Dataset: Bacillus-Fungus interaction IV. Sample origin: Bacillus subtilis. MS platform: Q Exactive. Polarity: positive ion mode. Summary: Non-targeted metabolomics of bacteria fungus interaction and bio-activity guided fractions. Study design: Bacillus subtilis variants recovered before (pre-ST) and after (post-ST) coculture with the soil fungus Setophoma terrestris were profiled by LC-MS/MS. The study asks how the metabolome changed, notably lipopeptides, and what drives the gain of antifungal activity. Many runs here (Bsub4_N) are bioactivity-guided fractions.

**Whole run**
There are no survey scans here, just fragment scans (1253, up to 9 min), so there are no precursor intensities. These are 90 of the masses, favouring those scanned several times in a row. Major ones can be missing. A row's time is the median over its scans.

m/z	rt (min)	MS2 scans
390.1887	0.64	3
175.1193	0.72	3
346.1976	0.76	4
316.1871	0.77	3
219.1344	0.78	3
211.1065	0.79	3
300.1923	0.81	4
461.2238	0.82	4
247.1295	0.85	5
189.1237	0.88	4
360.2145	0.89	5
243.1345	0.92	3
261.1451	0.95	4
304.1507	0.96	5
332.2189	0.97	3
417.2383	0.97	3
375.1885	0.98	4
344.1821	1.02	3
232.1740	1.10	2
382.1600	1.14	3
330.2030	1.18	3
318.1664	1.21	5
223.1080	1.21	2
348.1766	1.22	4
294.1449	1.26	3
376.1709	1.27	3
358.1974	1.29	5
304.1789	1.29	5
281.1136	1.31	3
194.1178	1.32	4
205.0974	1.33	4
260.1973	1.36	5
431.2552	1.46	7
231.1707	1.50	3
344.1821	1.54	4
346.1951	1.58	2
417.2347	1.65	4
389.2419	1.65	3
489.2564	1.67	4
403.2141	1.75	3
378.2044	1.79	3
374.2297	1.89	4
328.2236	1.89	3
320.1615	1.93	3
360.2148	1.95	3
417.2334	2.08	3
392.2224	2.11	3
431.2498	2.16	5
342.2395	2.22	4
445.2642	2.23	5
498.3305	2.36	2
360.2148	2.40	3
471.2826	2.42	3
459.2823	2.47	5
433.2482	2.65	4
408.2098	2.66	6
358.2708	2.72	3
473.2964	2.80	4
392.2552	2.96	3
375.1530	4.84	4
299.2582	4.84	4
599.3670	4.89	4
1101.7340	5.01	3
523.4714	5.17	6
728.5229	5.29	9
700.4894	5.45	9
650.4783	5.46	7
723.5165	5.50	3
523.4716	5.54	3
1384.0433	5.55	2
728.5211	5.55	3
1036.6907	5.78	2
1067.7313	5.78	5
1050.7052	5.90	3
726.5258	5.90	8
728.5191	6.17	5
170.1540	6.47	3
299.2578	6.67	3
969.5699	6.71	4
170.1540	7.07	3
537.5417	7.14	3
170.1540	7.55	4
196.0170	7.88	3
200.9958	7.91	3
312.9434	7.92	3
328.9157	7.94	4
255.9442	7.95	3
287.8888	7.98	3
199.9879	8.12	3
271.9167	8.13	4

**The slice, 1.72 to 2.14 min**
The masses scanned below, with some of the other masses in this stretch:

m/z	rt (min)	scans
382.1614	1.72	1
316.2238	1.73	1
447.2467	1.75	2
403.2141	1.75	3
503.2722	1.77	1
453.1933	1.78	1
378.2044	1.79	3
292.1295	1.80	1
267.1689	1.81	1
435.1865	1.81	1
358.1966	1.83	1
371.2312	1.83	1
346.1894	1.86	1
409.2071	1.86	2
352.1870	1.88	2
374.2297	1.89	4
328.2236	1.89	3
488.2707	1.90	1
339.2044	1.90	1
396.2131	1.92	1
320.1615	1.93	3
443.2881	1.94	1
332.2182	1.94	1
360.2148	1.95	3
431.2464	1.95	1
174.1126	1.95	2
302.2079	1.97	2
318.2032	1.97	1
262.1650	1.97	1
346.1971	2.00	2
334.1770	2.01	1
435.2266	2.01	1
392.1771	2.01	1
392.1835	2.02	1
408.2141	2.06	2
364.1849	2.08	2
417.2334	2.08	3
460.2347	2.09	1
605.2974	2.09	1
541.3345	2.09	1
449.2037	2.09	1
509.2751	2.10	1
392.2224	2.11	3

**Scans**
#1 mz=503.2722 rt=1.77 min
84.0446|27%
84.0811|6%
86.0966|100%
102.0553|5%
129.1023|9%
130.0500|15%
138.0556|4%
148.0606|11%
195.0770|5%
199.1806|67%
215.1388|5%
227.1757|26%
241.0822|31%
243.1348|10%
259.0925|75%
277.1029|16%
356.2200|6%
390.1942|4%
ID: Ion formula probably C22H39N4O9+. Estimated probability 0.62.
Chance of each structure for C22H38N4O9 [M+H]+: CC(C)CC(N)C(=O)NC(CC(C)C)C(=O)NC(CCC(=O)O)C(=O)NC(CCC(=O)O)C(=O)O (in silico), p=0.14; none of these, p=0.86

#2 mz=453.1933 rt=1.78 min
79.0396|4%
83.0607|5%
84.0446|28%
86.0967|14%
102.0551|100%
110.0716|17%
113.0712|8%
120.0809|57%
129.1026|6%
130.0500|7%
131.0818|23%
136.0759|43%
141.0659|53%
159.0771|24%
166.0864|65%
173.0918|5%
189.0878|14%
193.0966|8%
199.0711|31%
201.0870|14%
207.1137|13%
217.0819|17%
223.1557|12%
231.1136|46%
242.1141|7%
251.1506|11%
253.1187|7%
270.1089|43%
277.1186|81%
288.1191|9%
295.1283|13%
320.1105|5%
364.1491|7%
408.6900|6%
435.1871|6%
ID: Low-mass fragments fit 141.0659 C6H9N2O2+, 136.0759 C8H10NO+, 120.0809 C8H10N+, 102.0551 C4H8NO2+, 84.0446 C4H6NO+. No formula scored well. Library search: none.

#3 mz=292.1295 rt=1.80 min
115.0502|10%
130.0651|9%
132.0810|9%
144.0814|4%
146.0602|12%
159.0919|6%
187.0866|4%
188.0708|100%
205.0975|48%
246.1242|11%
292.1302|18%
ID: Neutral losses: CH2O2 to 246.1242. [M+H]+ of C14H17N3O4; probably NC(CO)C(=O)NC(Cc1c[nH]c2ccccc12)C(=O)O or a near isomer. Estimated probability 0.73. Class: Carboxylic acids and derivatives.

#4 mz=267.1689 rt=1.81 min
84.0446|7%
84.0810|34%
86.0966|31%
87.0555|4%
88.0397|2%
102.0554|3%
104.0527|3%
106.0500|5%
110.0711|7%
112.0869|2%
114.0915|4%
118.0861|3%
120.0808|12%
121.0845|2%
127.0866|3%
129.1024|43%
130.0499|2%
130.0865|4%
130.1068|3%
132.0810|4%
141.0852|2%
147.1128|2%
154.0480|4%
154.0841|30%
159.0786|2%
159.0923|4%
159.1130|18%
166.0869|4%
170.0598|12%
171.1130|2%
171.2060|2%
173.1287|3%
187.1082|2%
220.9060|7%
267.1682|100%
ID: Likely formula C12H24N2O3 ([M+Na]+, ion C12H24N2NaO3+). This scan alone may not settle the call. Estimated probability 0.88.
Chance of each structure for C12H24N2O3 [M+Na]+: Isoleucylisoleucine, CCC(C)C(N)C(=O)NC(C(=O)O)C(C)CC, p=0.05; H-Ile-Leu-OH, CCC(C)C(N)C(=O)NC(CC(C)C)C(=O)O, p=0.03; Leucylleucine, CC(C)CC(N)C(=O)NC(CC(C)C)C(=O)O, p=0.03; none of these, p=0.89

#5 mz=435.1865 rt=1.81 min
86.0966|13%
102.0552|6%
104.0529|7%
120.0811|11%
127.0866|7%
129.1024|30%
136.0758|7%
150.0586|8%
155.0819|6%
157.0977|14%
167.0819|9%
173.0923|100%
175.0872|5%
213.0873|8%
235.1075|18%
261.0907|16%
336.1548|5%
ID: Low-mass fragments fit 173.0923 C7H13N2O3+, 157.0977 C7H13N2O2+, 129.1024 C6H13N2O+, 120.0811 C8H10N+, 86.0966 C5H12N+. No formula scored well. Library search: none.

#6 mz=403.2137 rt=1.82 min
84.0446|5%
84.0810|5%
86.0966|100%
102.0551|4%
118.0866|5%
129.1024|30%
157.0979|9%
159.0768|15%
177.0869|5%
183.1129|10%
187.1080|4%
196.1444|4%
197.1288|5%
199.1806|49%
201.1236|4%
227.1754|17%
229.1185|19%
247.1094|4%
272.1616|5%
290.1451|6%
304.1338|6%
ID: Low-mass fragments fit 159.0768 C6H11N2O3+, 129.1024 C6H13N2O+, 118.0866 C5H12NO2+, 86.0966 C5H12N+, 84.0810 C5H10N+. No formula scored well. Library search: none.

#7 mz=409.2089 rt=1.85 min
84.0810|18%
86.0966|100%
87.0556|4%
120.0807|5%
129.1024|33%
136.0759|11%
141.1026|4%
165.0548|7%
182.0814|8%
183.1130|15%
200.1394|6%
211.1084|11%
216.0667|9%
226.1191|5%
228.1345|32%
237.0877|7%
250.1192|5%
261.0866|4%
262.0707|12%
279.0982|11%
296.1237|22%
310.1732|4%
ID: [M+H]+ of C19H28N4O6; a weak lead is Ile-Asn-Tyr, CCC(C)C(N)C(=O)NC(CC(N)=O)C(=O)NC(Cc1ccc(O)cc1)C(=O)O or something close to it. Estimated probability 0.53.
Chance of each structure for C19H28N4O6 [M+H]+: Ile-Asn-Tyr, CCC(C)C(N)C(=O)NC(CC(N)=O)C(=O)NC(Cc1ccc(O)cc1)C(=O)O, p=0.16; Leu-Asn-Tyr, CC(C)CC(N)C(=O)NC(CC(N)=O)C(=O)NC(Cc1ccc(O)cc1)C(=O)O, p=0.14; none of these, p=0.70

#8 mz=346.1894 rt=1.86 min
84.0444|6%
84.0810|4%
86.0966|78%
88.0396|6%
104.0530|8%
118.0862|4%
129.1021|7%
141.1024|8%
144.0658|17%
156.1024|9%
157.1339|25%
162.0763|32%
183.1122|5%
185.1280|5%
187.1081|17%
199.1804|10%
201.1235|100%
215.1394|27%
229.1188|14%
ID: Low-mass fragments fit 157.1339 C8H17N2O+, 156.1024 C8H14NO2+, 144.0658 C6H10NO3+, 141.1024 C7H13N2O+, 86.0966 C5H12N+. No formula scored well. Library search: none.

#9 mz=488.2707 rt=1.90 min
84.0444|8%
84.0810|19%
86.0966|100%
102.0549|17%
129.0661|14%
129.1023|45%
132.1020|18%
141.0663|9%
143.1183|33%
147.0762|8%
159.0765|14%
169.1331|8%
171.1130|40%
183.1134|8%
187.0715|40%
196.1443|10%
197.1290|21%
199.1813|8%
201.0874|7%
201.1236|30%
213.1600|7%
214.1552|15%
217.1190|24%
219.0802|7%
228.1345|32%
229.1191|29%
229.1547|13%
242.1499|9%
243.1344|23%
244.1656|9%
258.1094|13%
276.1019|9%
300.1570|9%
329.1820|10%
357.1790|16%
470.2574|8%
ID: Ion formula probably C21H38N5O8+. This scan alone may not settle the call. Estimated probability 0.72.

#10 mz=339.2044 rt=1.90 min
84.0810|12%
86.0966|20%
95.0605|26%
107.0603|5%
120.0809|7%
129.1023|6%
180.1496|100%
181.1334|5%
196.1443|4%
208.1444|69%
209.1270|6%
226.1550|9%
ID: Ion formula probably C16H27N4O4+. This scan alone may not settle the call. Estimated probability 0.60.

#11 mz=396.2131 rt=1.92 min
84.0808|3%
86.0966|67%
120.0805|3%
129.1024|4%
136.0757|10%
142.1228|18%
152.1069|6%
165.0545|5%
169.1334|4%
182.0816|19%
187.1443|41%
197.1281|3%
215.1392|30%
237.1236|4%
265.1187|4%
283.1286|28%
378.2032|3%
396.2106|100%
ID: Low-mass fragments fit 142.1228 C8H16NO+, 129.1024 C6H13N2O+, 86.0966 C5H12N+. Ranked ion formulas (unconfirmed): C19H30N3O6+, score 0.66. The first would be C19H29N3O6 as [M+H]+. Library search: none.

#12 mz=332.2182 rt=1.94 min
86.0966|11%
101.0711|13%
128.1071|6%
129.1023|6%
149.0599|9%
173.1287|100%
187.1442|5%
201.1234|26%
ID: Likely formula C15H29N3O5 ([M+H]+, ion C15H30N3O5+). Estimated probability 0.96.
Chance of each structure for C15H29N3O5 [M+H]+: Thr-Val-Leu, CC(C)CC(NC(=O)C(NC(=O)C(N)C(C)O)C(C)C)C(=O)O, p=0.21; Thr-Val-Ile, CCC(C)C(NC(=O)C(NC(=O)C(N)C(C)O)C(C)C)C(=O)O, p=0.09; none of these, p=0.70

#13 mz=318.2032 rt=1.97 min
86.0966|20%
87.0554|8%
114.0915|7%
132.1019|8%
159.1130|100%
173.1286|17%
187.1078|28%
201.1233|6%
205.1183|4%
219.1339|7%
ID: Likely formula C14H27N3O5 ([M+H]+, ion C14H28N3O5+). Estimated probability 0.97.
Chance of each structure for C14H27N3O5 [M+H]+: Ser-Val-Leu, CC(C)CC(NC(=O)C(NC(=O)C(N)CO)C(C)C)C(=O)O, p=0.25; Ser-Val-Ile, CCC(C)C(NC(=O)C(NC(=O)C(N)CO)C(C)C)C(=O)O, p=0.12; none of these, p=0.63

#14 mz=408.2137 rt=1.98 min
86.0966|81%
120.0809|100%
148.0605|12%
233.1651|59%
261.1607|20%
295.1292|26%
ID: Likely formula C20H29N3O6 ([M+H]+, ion C20H30N3O6+). Estimated probability 1.00.
Chance of each structure for C20H29N3O6 [M+H]+: Leu-Phe-Glu, CC(C)CC(N)C(=O)NC(Cc1ccccc1)C(=O)NC(CCC(=O)O)C(=O)O, p=0.28; Ile-Phe-Glu, CCC(C)C(N)C(=O)NC(Cc1ccccc1)C(=O)NC(CCC(=O)O)C(=O)O, p=0.17; none of these, p=0.55

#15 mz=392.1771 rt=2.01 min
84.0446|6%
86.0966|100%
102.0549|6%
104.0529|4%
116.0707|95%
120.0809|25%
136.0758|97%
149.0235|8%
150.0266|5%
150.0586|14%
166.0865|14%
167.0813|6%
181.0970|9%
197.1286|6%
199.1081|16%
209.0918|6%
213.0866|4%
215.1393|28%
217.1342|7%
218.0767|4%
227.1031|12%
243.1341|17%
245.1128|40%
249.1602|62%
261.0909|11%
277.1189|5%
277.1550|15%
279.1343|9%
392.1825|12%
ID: Low-mass fragments fit 136.0758 C8H10NO+, 120.0809 C8H10N+, 116.0707 C5H10NO2+, 86.0966 C5H12N+, 84.0446 C4H6NO+. No formula scored well. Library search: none.

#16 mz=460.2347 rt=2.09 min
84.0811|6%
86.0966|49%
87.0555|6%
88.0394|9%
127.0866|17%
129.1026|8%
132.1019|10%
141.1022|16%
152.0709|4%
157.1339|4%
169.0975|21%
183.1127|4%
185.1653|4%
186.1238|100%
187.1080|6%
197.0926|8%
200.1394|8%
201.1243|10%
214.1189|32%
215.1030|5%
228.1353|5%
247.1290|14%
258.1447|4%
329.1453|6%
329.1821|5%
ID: Low-mass fragments fit 169.0975 C8H13N2O2+, 129.1026 C6H13N2O+, 88.0394 C3H6NO2+, 87.0555 C3H7N2O+, 86.0966 C5H12N+. No formula scored well. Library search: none.

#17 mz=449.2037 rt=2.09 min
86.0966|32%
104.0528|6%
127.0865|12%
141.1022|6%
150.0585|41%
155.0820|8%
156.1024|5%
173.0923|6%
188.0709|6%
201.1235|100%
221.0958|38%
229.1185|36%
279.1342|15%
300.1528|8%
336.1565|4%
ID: Low-mass fragments fit 173.0923 C7H13N2O3+, 156.1024 C8H14NO2+, 155.0820 C7H11N2O2+, 86.0966 C5H12N+. No formula scored well. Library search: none.

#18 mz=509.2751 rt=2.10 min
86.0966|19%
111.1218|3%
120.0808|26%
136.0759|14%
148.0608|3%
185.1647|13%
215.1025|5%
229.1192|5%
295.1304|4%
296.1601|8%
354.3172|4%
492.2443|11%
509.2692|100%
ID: Low-mass fragments fit 136.0759 C8H10NO+, 120.0808 C8H10N+, 86.0966 C5H12N+. No formula scored well. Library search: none.

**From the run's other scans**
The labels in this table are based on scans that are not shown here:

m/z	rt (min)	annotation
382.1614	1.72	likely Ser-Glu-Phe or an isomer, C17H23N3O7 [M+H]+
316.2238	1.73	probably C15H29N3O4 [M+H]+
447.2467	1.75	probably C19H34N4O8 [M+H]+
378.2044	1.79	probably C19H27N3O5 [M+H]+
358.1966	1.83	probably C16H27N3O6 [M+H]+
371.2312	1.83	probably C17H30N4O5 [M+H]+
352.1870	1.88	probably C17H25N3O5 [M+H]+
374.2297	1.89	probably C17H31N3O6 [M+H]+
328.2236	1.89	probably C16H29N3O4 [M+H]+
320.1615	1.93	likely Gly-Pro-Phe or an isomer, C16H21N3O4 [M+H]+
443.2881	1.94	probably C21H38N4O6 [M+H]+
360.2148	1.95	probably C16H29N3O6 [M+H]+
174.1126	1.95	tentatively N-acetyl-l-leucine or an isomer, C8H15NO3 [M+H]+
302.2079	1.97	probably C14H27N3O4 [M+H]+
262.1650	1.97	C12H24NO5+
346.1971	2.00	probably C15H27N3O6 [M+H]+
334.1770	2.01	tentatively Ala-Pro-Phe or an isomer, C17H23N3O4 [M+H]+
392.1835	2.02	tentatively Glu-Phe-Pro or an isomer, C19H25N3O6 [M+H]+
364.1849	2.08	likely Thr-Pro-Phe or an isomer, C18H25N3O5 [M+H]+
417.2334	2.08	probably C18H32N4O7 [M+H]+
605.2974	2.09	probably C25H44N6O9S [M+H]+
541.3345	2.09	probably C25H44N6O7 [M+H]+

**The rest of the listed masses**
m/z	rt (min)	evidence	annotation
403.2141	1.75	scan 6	unassigned
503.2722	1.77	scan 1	tentatively C22H39N4O9+
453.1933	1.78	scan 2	unassigned
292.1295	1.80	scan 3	likely NC(CO)C(=O)NC(Cc1c[nH]c2ccccc12)C(=O)O or an isomer, C14H17N3O4 [M+H]+
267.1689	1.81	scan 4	probably C12H24N2O3 [M+Na]+
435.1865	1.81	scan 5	unassigned
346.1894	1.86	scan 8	unassigned
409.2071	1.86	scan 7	tentatively Ile-Asn-Tyr or an isomer, C19H28N4O6 [M+H]+
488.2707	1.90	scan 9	tentatively C21H38N5O8+
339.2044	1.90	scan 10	tentatively C16H27N4O4+
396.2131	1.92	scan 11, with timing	probably [M+Na]+ of the molecule that gives 374.2297 (C17H31N3O6)
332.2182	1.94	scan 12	probably C15H29N3O5 [M+H]+
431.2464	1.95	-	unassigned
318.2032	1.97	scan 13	probably C14H27N3O5 [M+H]+
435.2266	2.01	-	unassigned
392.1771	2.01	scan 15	unassigned
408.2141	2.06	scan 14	probably C20H29N3O6 [M+H]+
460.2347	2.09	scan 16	unassigned
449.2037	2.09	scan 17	unassigned
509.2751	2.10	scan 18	unassigned
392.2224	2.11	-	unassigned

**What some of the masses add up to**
- At 1.89 min, 2 masses probably come from one molecule, C17H31N3O6: 374.2297 [M+H]+ and 396.2131 [M+Na]+.